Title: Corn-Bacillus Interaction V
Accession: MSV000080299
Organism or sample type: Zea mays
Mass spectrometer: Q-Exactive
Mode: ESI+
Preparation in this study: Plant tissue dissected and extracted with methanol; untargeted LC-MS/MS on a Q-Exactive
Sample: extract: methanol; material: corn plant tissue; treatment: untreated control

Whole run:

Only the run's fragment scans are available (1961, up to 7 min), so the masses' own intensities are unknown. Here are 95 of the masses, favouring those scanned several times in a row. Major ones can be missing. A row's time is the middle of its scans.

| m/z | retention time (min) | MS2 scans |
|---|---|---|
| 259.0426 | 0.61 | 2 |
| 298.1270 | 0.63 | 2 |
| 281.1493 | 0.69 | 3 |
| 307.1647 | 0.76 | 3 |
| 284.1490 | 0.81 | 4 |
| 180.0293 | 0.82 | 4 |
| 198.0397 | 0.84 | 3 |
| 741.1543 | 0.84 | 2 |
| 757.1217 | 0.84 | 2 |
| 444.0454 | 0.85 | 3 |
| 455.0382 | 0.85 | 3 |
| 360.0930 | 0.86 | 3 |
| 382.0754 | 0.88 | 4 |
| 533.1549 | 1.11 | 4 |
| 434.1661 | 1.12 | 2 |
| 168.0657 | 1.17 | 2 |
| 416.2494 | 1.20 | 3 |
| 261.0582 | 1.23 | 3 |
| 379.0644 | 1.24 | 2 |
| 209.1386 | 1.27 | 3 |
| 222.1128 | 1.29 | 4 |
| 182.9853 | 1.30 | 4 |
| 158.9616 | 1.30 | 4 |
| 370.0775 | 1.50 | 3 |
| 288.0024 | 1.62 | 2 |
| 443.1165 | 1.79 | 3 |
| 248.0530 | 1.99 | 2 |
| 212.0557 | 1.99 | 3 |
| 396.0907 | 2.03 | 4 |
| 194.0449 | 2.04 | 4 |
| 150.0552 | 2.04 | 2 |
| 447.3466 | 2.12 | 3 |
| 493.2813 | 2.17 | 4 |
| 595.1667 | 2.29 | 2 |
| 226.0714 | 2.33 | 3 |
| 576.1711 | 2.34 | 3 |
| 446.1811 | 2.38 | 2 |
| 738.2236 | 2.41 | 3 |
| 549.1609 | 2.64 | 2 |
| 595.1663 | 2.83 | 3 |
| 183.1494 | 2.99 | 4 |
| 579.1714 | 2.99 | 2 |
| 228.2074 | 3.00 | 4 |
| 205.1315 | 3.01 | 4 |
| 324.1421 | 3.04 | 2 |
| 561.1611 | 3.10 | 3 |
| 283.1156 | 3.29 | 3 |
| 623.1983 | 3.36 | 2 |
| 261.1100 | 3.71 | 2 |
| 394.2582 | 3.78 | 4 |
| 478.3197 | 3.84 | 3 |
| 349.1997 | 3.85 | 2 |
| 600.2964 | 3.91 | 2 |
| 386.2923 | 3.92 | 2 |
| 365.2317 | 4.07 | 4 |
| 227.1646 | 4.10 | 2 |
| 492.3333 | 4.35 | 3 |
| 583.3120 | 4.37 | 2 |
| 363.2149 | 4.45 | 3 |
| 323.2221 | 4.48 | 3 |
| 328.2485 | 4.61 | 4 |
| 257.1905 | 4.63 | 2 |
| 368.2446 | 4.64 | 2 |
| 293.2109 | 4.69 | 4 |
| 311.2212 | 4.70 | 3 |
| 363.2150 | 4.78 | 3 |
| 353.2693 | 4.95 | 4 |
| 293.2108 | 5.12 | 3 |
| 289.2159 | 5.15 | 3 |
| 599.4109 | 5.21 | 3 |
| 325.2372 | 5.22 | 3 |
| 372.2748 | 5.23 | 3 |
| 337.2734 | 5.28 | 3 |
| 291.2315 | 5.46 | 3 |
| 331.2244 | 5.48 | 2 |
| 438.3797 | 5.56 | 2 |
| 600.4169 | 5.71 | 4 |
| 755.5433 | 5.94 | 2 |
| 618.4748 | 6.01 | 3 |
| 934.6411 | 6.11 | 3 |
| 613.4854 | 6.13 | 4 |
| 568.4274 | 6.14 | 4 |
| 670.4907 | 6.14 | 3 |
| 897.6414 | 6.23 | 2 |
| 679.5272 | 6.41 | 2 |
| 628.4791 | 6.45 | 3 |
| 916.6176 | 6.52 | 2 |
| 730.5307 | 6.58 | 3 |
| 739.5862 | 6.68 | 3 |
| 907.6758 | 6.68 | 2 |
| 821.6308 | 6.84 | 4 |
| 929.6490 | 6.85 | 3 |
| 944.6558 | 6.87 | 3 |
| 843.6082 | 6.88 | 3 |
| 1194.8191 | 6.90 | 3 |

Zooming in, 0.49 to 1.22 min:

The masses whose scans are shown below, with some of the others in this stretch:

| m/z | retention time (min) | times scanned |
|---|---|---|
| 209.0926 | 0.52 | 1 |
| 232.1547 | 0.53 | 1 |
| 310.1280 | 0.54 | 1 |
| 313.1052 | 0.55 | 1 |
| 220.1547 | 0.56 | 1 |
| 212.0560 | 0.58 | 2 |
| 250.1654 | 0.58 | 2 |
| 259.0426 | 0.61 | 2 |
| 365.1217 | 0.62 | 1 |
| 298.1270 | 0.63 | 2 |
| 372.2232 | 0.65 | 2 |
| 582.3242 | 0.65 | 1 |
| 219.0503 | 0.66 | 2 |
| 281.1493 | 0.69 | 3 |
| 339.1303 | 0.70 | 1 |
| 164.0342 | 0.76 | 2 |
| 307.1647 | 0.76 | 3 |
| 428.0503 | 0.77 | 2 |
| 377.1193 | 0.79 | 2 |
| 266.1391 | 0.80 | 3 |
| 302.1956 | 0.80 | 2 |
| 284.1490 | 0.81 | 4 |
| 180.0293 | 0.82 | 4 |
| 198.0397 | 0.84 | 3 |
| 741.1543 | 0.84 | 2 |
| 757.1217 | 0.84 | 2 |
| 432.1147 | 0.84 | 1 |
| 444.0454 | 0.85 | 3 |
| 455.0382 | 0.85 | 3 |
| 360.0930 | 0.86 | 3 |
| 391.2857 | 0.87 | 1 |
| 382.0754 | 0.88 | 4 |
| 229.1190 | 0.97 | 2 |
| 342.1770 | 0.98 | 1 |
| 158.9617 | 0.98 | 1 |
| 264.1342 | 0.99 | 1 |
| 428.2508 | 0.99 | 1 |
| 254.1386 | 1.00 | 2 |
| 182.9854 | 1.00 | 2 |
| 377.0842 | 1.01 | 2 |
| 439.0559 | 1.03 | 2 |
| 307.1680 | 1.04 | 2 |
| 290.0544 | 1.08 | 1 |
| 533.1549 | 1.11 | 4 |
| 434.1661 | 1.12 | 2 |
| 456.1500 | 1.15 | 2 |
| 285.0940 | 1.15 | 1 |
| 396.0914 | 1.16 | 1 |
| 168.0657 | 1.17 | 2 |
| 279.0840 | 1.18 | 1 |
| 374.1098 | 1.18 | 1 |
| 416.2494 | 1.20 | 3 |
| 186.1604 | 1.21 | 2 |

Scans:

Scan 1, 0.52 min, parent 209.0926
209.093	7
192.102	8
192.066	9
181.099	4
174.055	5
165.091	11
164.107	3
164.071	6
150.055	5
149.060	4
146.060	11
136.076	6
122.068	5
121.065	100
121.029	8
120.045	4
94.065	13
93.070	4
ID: Composition C10H13N2O3+; not identified further. Estimated probability 1.00.
Fragment ions: m/z 209.093 C10H13N2O3+ precursor | m/z 192.066 C10H10NO3+ loss of NH3 | m/z 174.055 C10H8NO2+ loss of H2O + NH3 | m/z 164.071 C9H10NO2+ loss of CH3NO | m/z 150.055 C8H8NO2+ loss of C2H5NO | m/z 146.060 C9H8NO+ loss of CH5NO2 | m/z 136.076 C8H10NO+ loss of C2H3NO2 | m/z 121.065 C8H9O+ loss of C2H4N2O2 | m/z 121.029 C7H5O2+ loss of C3H8N2O | m/z 94.065 C6H8N+ | m/z 93.070 C7H9+

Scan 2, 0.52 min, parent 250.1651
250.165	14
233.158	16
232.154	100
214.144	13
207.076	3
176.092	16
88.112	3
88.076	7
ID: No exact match. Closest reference: *NC(C=O)C(O)C(O)C(O)CO with * = one 10:1 alkyl chain ([M+H]+ 318.2275), shifted by -68.0626 (-C5H8). That gives C11H23NO5 ([M+H]+). Treat the relationship as a lead only.
Fragment ions: m/z 250.165 C11H24NO5+ precursor | m/z 232.154 C11H22NO4+ loss of H2O | m/z 214.144 C11H20NO3+ loss of 2 H2O | m/z 176.092 C7H14NO4+ loss of C4H10O | m/z 88.112 C5H14N+

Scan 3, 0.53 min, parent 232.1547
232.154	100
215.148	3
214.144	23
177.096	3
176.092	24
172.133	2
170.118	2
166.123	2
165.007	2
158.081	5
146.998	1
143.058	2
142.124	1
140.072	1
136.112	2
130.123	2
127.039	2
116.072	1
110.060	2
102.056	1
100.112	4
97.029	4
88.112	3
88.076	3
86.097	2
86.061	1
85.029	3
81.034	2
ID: Elutes with scan 2, and the two masses fit one molecule, C11H23NO5, as [M+H]+ there and [M+H-H2O]+ here. So this ion is probably C11H22NO4+.
Fragment ions: m/z 232.154 C11H22NO4+ precursor | m/z 214.144 C11H20NO3+ loss of H2O | m/z 176.092 C7H14NO4+ loss of C4H8 | m/z 172.133 C9H18NO2+ loss of C2H4O2 | m/z 170.118 C9H16NO2+ loss of C2H6O2 | m/z 166.123 C10H16NO+ | m/z 158.081 C7H12NO3+ loss of C4H10O | m/z 136.112 C9H14N+ | m/z 130.123 C7H16NO+ | m/z 127.039 C6H7O3+ | m/z 110.060 C6H8NO+ | m/z 102.056 C4H8NO2+ | m/z 100.112 C6H14N+ | m/z 97.029 C5H5O2+ | m/z 88.112 C5H14N+ | m/z 88.076 C4H10NO+ | m/z 86.097 C5H12N+ | m/z 86.061 C4H8NO+ | m/z 85.029 C4H5O2+ | m/z 81.034 C5H5O+

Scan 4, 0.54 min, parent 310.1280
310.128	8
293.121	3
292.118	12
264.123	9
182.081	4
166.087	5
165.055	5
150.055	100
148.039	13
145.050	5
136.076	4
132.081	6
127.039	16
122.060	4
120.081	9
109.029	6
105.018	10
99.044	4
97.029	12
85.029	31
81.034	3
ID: Best ion formula, uncertain: C15H20NO6+. Estimated probability 0.79.
Fragment ions: m/z 310.128 C15H20NO6+ precursor | m/z 292.118 C15H18NO5+ loss of H2O | m/z 264.123 C14H18NO4+ loss of CH2O2 | m/z 182.081 C9H12NO3+ | m/z 166.087 C9H12NO2+ | m/z 165.055 C9H9O3+ | m/z 150.055 C8H8NO2+ | m/z 148.039 C8H6NO2+ | m/z 145.050 C6H9O4+ | m/z 132.081 C9H10N+ | m/z 127.039 C6H7O3+ | m/z 120.081 C8H10N+ | m/z 109.029 C6H5O2+ | m/z 105.018 C3H5O4+ | m/z 97.029 C5H5O2+ | m/z 85.029 C4H5O2+

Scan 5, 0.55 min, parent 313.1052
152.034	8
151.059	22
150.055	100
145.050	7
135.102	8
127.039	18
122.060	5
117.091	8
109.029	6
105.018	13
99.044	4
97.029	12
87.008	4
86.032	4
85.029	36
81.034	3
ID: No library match. No formula scored well. Low-mass fragments fit 135.102 C6H15O3+, 105.018 C3H5O4+, 85.029 C4H5O2+.

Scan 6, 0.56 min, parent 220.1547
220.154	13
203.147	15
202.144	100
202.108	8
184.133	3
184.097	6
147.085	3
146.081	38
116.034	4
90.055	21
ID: Ion C10H22NO4+, likely [M+H]+ of C10H21NO4; structure open. Estimated probability 0.98.
Fragment ions: m/z 220.154 C10H22NO4+ precursor | m/z 202.144 C10H20NO3+ loss of H2O | m/z 146.081 C6H12NO3+ loss of C4H10O | m/z 90.055 C3H8NO2+

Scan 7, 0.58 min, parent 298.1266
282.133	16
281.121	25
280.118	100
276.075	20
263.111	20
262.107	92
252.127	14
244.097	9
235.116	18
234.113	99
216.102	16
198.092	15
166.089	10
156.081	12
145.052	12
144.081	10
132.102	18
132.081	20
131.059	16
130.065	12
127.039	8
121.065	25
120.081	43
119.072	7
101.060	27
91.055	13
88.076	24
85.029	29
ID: Ion C14H20NO6+, likely [M+H]+ of C14H19NO6; structure open. Estimated probability 0.93.
Candidates for C14H19NO6 [M+H]+, with the chance of each: O=C(O)C(Cc1ccccc1)NCC1(O)OCC(O)C1O, p=0.24 | O=C(O)C(Cc1ccccc1)NCC(=O)C(O)C(O)CO, p=0.19 | none of these, p=0.57
Fragment ions: m/z 280.118 C14H18NO5+ loss of H2O | m/z 262.107 C14H16NO4+ loss of 2 H2O | m/z 244.097 C14H14NO3+ loss of 3 H2O | m/z 234.113 C13H16NO3+ loss of CH2O2 + H2O | m/z 216.102 C13H14NO2+ | m/z 198.092 C13H12NO+ | m/z 156.081 C11H10N+ | m/z 145.052 C9H7NO+• | m/z 144.081 C10H10N+ | m/z 132.102 C6H14NO2+ | m/z 132.081 C9H10N+ | m/z 130.065 C9H8N+ | m/z 127.039 C6H7O3+ | m/z 121.065 C8H9O+ | m/z 120.081 C8H10N+ | m/z 101.060 C5H9O2+ | m/z 91.055 C7H7+ | m/z 88.076 C4H10NO+ | m/z 85.029 C4H5O2+

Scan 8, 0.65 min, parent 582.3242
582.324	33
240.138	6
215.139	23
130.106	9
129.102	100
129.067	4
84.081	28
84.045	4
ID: Composition C26H44N7O8+; not identified further. Estimated probability 0.93.
Fragment ions: m/z 582.324 C26H44N7O8+ precursor | m/z 240.138 C16H18NO+ | m/z 215.139 C10H19N2O3+ | m/z 129.102 C6H13N2O+ | m/z 129.067 C5H9N2O2+ | m/z 84.081 C5H10N+

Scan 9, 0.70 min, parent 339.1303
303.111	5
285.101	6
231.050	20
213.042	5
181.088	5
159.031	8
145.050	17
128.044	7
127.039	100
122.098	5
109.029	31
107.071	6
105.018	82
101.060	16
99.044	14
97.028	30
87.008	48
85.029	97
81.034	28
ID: Ion C13H23O10+, likely [M+H]+ of C13H22O10; structure open. Estimated probability 0.99.
Fragment ions: m/z 145.050 C6H9O4+ | m/z 127.039 C6H7O3+ | m/z 109.029 C6H5O2+ | m/z 107.071 C4H11O3+ | m/z 105.018 C3H5O4+ | m/z 101.060 C5H9O2+ | m/z 99.044 C5H7O2+ | m/z 97.028 C5H5O2+ | m/z 87.008 C3H3O3+ | m/z 85.029 C4H5O2+ | m/z 81.034 C5H5O+

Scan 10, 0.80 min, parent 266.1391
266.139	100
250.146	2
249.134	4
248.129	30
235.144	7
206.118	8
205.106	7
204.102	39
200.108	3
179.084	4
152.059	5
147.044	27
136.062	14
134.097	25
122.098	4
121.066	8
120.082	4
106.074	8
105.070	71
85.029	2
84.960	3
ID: Composition C14H20NO4+; not identified further. Estimated probability 0.99.
Fragment ions: m/z 266.139 C14H20NO4+ precursor | m/z 248.129 C14H18NO3+ loss of H2O | m/z 206.118 C12H16NO2+ loss of C2H4O2 | m/z 204.102 C12H14NO2+ loss of C2H6O2 | m/z 147.044 C9H7O2+ | m/z 134.097 C9H12N+ | m/z 105.070 C8H9+

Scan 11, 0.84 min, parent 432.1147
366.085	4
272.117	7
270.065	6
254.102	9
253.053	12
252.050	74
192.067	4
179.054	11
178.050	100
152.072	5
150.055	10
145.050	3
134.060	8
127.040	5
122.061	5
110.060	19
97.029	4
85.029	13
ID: Ion C17H22NO12+, likely [M+H]+ of C17H21NO12; structure open. Estimated probability 0.85.
Fragment ions: m/z 254.102 C12H16NO5+ | m/z 252.050 C11H10NO6+ | m/z 178.050 C9H8NO3+ | m/z 150.055 C8H8NO2+ | m/z 134.060 C8H8NO+ | m/z 127.040 C6H7O3+ | m/z 110.060 C6H8NO+ | m/z 85.029 C4H5O2+

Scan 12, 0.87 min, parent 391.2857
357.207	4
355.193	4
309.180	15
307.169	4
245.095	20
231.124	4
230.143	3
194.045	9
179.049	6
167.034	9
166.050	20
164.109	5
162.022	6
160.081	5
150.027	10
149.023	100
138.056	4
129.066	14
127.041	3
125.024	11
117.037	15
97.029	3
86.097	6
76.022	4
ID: Tentatively Dioctyl Phthalate, CCCCCCCCOC(=O)c1ccccc1C(=O)OCCCCCCCC or a related isomer (C24H38O4, [M+H]+). Estimated probability 0.56. Likely class: Benzene and substituted derivatives.
Fragment ions: m/z 167.034 C8H7O4+ | m/z 149.023 C8H5O3+ | m/z 125.024 C6H5O3+

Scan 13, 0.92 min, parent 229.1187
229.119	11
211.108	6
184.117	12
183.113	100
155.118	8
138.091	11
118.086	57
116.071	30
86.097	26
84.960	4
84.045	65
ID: Formula C10H16N2O4, ion [M+H]+. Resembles Pyroglutamylvaline (C(=O)(NC(C(=O)O)C(C)C)C1CCC(=O)N1) but not peak for peak; possibly an isomer.
Fragment ions: m/z 229.119 C10H17N2O4+ precursor | m/z 211.108 C10H15N2O3+ loss of H2O | m/z 183.113 C9H15N2O2+ loss of CH2O2 | m/z 155.118 C8H15N2O+ loss of C2H2O3 | m/z 138.091 C8H12NO+ loss of C2H5NO3 | m/z 118.086 C5H12NO2+ | m/z 116.071 C5H10NO2+ | m/z 86.097 C5H12N+ | m/z 84.045 C4H6NO+

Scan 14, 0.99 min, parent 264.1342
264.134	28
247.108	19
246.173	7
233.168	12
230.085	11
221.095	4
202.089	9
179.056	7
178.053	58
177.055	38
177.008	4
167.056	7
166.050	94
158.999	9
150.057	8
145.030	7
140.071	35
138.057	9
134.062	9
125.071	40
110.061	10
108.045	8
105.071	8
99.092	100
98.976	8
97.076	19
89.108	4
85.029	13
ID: Ion C13H18N3O3+, likely [M+H]+ of C13H17N3O3; structure open. Estimated probability 0.84.
Fragment ions: m/z 264.134 C13H18N3O3+ precursor | m/z 247.108 C13H15N2O3+ loss of NH3 | m/z 177.055 C10H9O3+ loss of C3H9N3 | m/z 166.050 C8H8NO3+ loss of C5H10N2 | m/z 140.071 C7H10NO2+ | m/z 125.071 C6H9N2O+ | m/z 108.045 C6H6NO+ | m/z 99.092 C5H11N2+ | m/z 97.076 C5H9N2+ | m/z 85.029 C4H5O2+

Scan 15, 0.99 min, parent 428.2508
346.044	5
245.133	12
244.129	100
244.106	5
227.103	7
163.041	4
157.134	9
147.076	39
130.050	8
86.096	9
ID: Ion C19H34N5O6+, likely [M+H]+ of C19H33N5O6; structure open. Estimated probability 0.99. Likely class: Polypeptides.
Candidates for C19H33N5O6 [M+H]+, with the chance of each: CCC(C)C(NC(=O)C(C)N)C(=O)N1CCCC1C(=O)NC(CCC(N)=O)C(=O)O (in silico), p=0.14 | CC(C)CC(NC(=O)C(C)N)C(=O)N1CCCC1C(=O)NC(CCC(N)=O)C(=O)O (in silico), p=0.09 | none of these, p=0.77
Fragment ions: m/z 244.129 C10H18N3O4+ | m/z 227.103 C10H15N2O4+ | m/z 157.134 C8H17N2O+ | m/z 147.076 C5H11N2O3+ | m/z 130.050 C5H8NO3+ | m/z 86.096 C5H12N+

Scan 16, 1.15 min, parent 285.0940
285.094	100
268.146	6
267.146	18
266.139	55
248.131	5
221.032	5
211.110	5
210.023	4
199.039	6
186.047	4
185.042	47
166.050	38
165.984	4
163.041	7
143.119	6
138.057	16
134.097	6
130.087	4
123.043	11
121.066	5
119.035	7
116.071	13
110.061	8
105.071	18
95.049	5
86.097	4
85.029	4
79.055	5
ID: Composition C11H18NaO7+; not identified further. A better scan would help confirm this.

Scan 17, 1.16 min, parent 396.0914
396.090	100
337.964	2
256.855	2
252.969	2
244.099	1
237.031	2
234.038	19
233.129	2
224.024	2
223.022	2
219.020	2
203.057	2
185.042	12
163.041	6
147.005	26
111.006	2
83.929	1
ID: Ion C15H19NNaO10+, likely [M+Na]+ of C15H19NO10; structure open. A better scan would help confirm this. Estimated probability 0.78.
Candidates for C15H19NO10 [M+Na]+, with the chance of each: DIMBOA + O-Hex, COc1ccc2c(c1)OC(OC1OC(CO)C(O)C(O)C1O)C(=O)N2O, p=0.35 | COC(=O)CC(C=CC(=O)O)=C(C#N)OC1OC(CO)C(O)C(O)C1O, p=0.05 | none of these, p=0.60
Fragment ions: m/z 396.090 C15H19NNaO10+ precursor | m/z 234.038 C9H9NNaO5+ | m/z 223.022 C8H8NaO6+ | m/z 185.042 C6H10NaO5+ | m/z 147.005 C6H4NaO3+ | m/z 111.006 C3H4NaO3+

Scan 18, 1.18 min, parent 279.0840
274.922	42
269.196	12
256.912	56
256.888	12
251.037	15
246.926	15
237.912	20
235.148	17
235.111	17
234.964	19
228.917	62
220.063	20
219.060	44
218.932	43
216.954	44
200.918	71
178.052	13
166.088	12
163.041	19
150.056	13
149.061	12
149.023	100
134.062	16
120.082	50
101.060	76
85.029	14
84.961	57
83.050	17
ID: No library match. No formula scored well. Low-mass fragments fit 85.029 C4H5O2+, 83.050 C5H7O+.

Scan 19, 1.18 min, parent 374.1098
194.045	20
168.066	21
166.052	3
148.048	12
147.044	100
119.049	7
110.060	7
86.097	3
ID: Appears at about the same time as scan 17, and the two masses fit one molecule, C15H19NO10, as [M+Na]+ there and [M+H]+ here. Tentatively DIMBOA + O-Hex, COc1ccc2c(c1)OC(OC1OC(CO)C(O)C(O)C1O)C(=O)N2O or a related isomer (C15H19NO10, [M+H]+). A better scan would help confirm this. Estimated probability 0.60.
Fragment ions: m/z 194.045 C9H8NO4+ | m/z 168.066 C8H10NO3+ | m/z 147.044 C9H7O2+ | m/z 119.049 C8H7O+ | m/z 110.060 C6H8NO+

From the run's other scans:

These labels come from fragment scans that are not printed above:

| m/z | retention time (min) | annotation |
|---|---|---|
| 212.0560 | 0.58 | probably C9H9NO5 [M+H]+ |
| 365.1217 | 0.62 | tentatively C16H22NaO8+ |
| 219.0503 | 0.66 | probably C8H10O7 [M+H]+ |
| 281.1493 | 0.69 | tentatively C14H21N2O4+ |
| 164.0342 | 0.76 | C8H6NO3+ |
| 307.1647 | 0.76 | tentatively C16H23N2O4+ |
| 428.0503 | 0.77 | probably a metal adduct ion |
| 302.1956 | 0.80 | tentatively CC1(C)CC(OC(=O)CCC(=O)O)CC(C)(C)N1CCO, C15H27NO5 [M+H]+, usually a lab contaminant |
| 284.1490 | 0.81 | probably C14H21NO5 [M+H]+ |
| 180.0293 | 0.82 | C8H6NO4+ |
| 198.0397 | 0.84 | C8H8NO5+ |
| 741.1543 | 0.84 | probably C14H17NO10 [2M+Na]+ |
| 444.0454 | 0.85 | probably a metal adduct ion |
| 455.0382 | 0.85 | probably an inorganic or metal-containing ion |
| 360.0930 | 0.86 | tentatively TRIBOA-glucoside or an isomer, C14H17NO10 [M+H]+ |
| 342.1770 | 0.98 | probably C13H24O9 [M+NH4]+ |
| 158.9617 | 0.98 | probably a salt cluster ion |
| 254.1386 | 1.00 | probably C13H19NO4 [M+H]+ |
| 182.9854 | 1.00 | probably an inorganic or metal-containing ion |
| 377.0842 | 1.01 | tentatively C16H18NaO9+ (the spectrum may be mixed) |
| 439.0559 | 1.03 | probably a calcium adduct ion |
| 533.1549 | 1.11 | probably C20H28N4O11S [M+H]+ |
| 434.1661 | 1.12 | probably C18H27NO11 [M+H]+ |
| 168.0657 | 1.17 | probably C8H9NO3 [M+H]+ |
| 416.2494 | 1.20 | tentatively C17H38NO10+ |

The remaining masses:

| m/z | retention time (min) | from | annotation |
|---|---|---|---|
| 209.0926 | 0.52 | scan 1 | C10H13N2O3+ |
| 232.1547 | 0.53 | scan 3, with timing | probably [M+H-H2O]+ of the molecule that gives 250.1654 (C11H23NO5) |
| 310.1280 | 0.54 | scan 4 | tentatively C15H20NO6+ |
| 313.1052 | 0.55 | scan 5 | unlabelled |
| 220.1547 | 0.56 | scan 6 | probably C10H21NO4 [M+H]+ |
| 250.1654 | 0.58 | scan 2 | probably C11H23NO5 [M+H]+ |
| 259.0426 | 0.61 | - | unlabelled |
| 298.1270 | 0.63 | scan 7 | probably C14H19NO6 [M+H]+ |
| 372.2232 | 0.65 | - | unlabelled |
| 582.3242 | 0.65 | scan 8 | C26H44N7O8+ |
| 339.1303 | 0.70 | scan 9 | probably C13H22O10 [M+H]+ |
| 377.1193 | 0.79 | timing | probably [M+NH4]+ of the molecule that gives 360.0930 (tentatively TRIBOA-glucoside or an isomer) |
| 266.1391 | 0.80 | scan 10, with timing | probably [M+H-H2O]+ of the molecule that gives 284.1490 (C14H21NO5) |
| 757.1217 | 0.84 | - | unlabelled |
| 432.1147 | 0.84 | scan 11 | probably C17H21NO12 [M+H]+ |
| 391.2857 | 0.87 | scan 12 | tentatively Dioctyl Phthalate or an isomer, C24H38O4 [M+H]+, usually a lab contaminant |
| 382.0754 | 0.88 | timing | probably [M+Na]+ of the molecule that gives 360.0930 (tentatively TRIBOA-glucoside or an isomer) |
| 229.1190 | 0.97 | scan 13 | tentatively Pyroglutamylvaline or an isomer, C10H16N2O4 [M+H]+ |
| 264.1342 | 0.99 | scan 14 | probably C13H17N3O3 [M+H]+ |
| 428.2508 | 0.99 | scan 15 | probably C19H33N5O6 [M+H]+ |
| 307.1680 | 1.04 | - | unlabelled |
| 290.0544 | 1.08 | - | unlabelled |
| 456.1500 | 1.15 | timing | probably [M+Na]+ of the molecule that gives 434.1661 (C18H27NO11) |
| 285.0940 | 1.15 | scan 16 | probably C11H18NaO7+ |
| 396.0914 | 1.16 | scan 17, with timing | probably [M+Na]+ of the molecule that gives 374.1098 (tentatively DIMBOA + O-Hex or an isomer) |
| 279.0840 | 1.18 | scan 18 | unlabelled |
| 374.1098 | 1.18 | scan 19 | tentatively DIMBOA + O-Hex or an isomer, C15H19NO10 [M+H]+ |
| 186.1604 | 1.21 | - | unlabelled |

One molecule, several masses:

- At 0.58 min, 2 masses probably come from one molecule, C11H23NO5: 250.1654 [M+H]+ and 232.1547 [M+H-H2O]+.
- At 0.81 min, 2 masses probably come from one molecule, C14H21NO5: 284.1490 [M+H]+ and 266.1391 [M+H-H2O]+.
- At 0.86 min, 3 masses probably come from one molecule, tentatively TRIBOA-glucoside or an isomer (C14H17NO10): 360.0930 [M+H]+, 382.0754 [M+Na]+ and 377.1193 [M+NH4]+.
- At 1.12 min, 2 masses probably come from one molecule, C18H27NO11: 434.1661 [M+H]+ and 456.1500 [M+Na]+.
- At 1.18 min, 2 masses probably come from one molecule, tentatively DIMBOA + O-Hex or an isomer (C15H19NO10): 374.1098 [M+H]+ and 396.0914 [M+Na]+.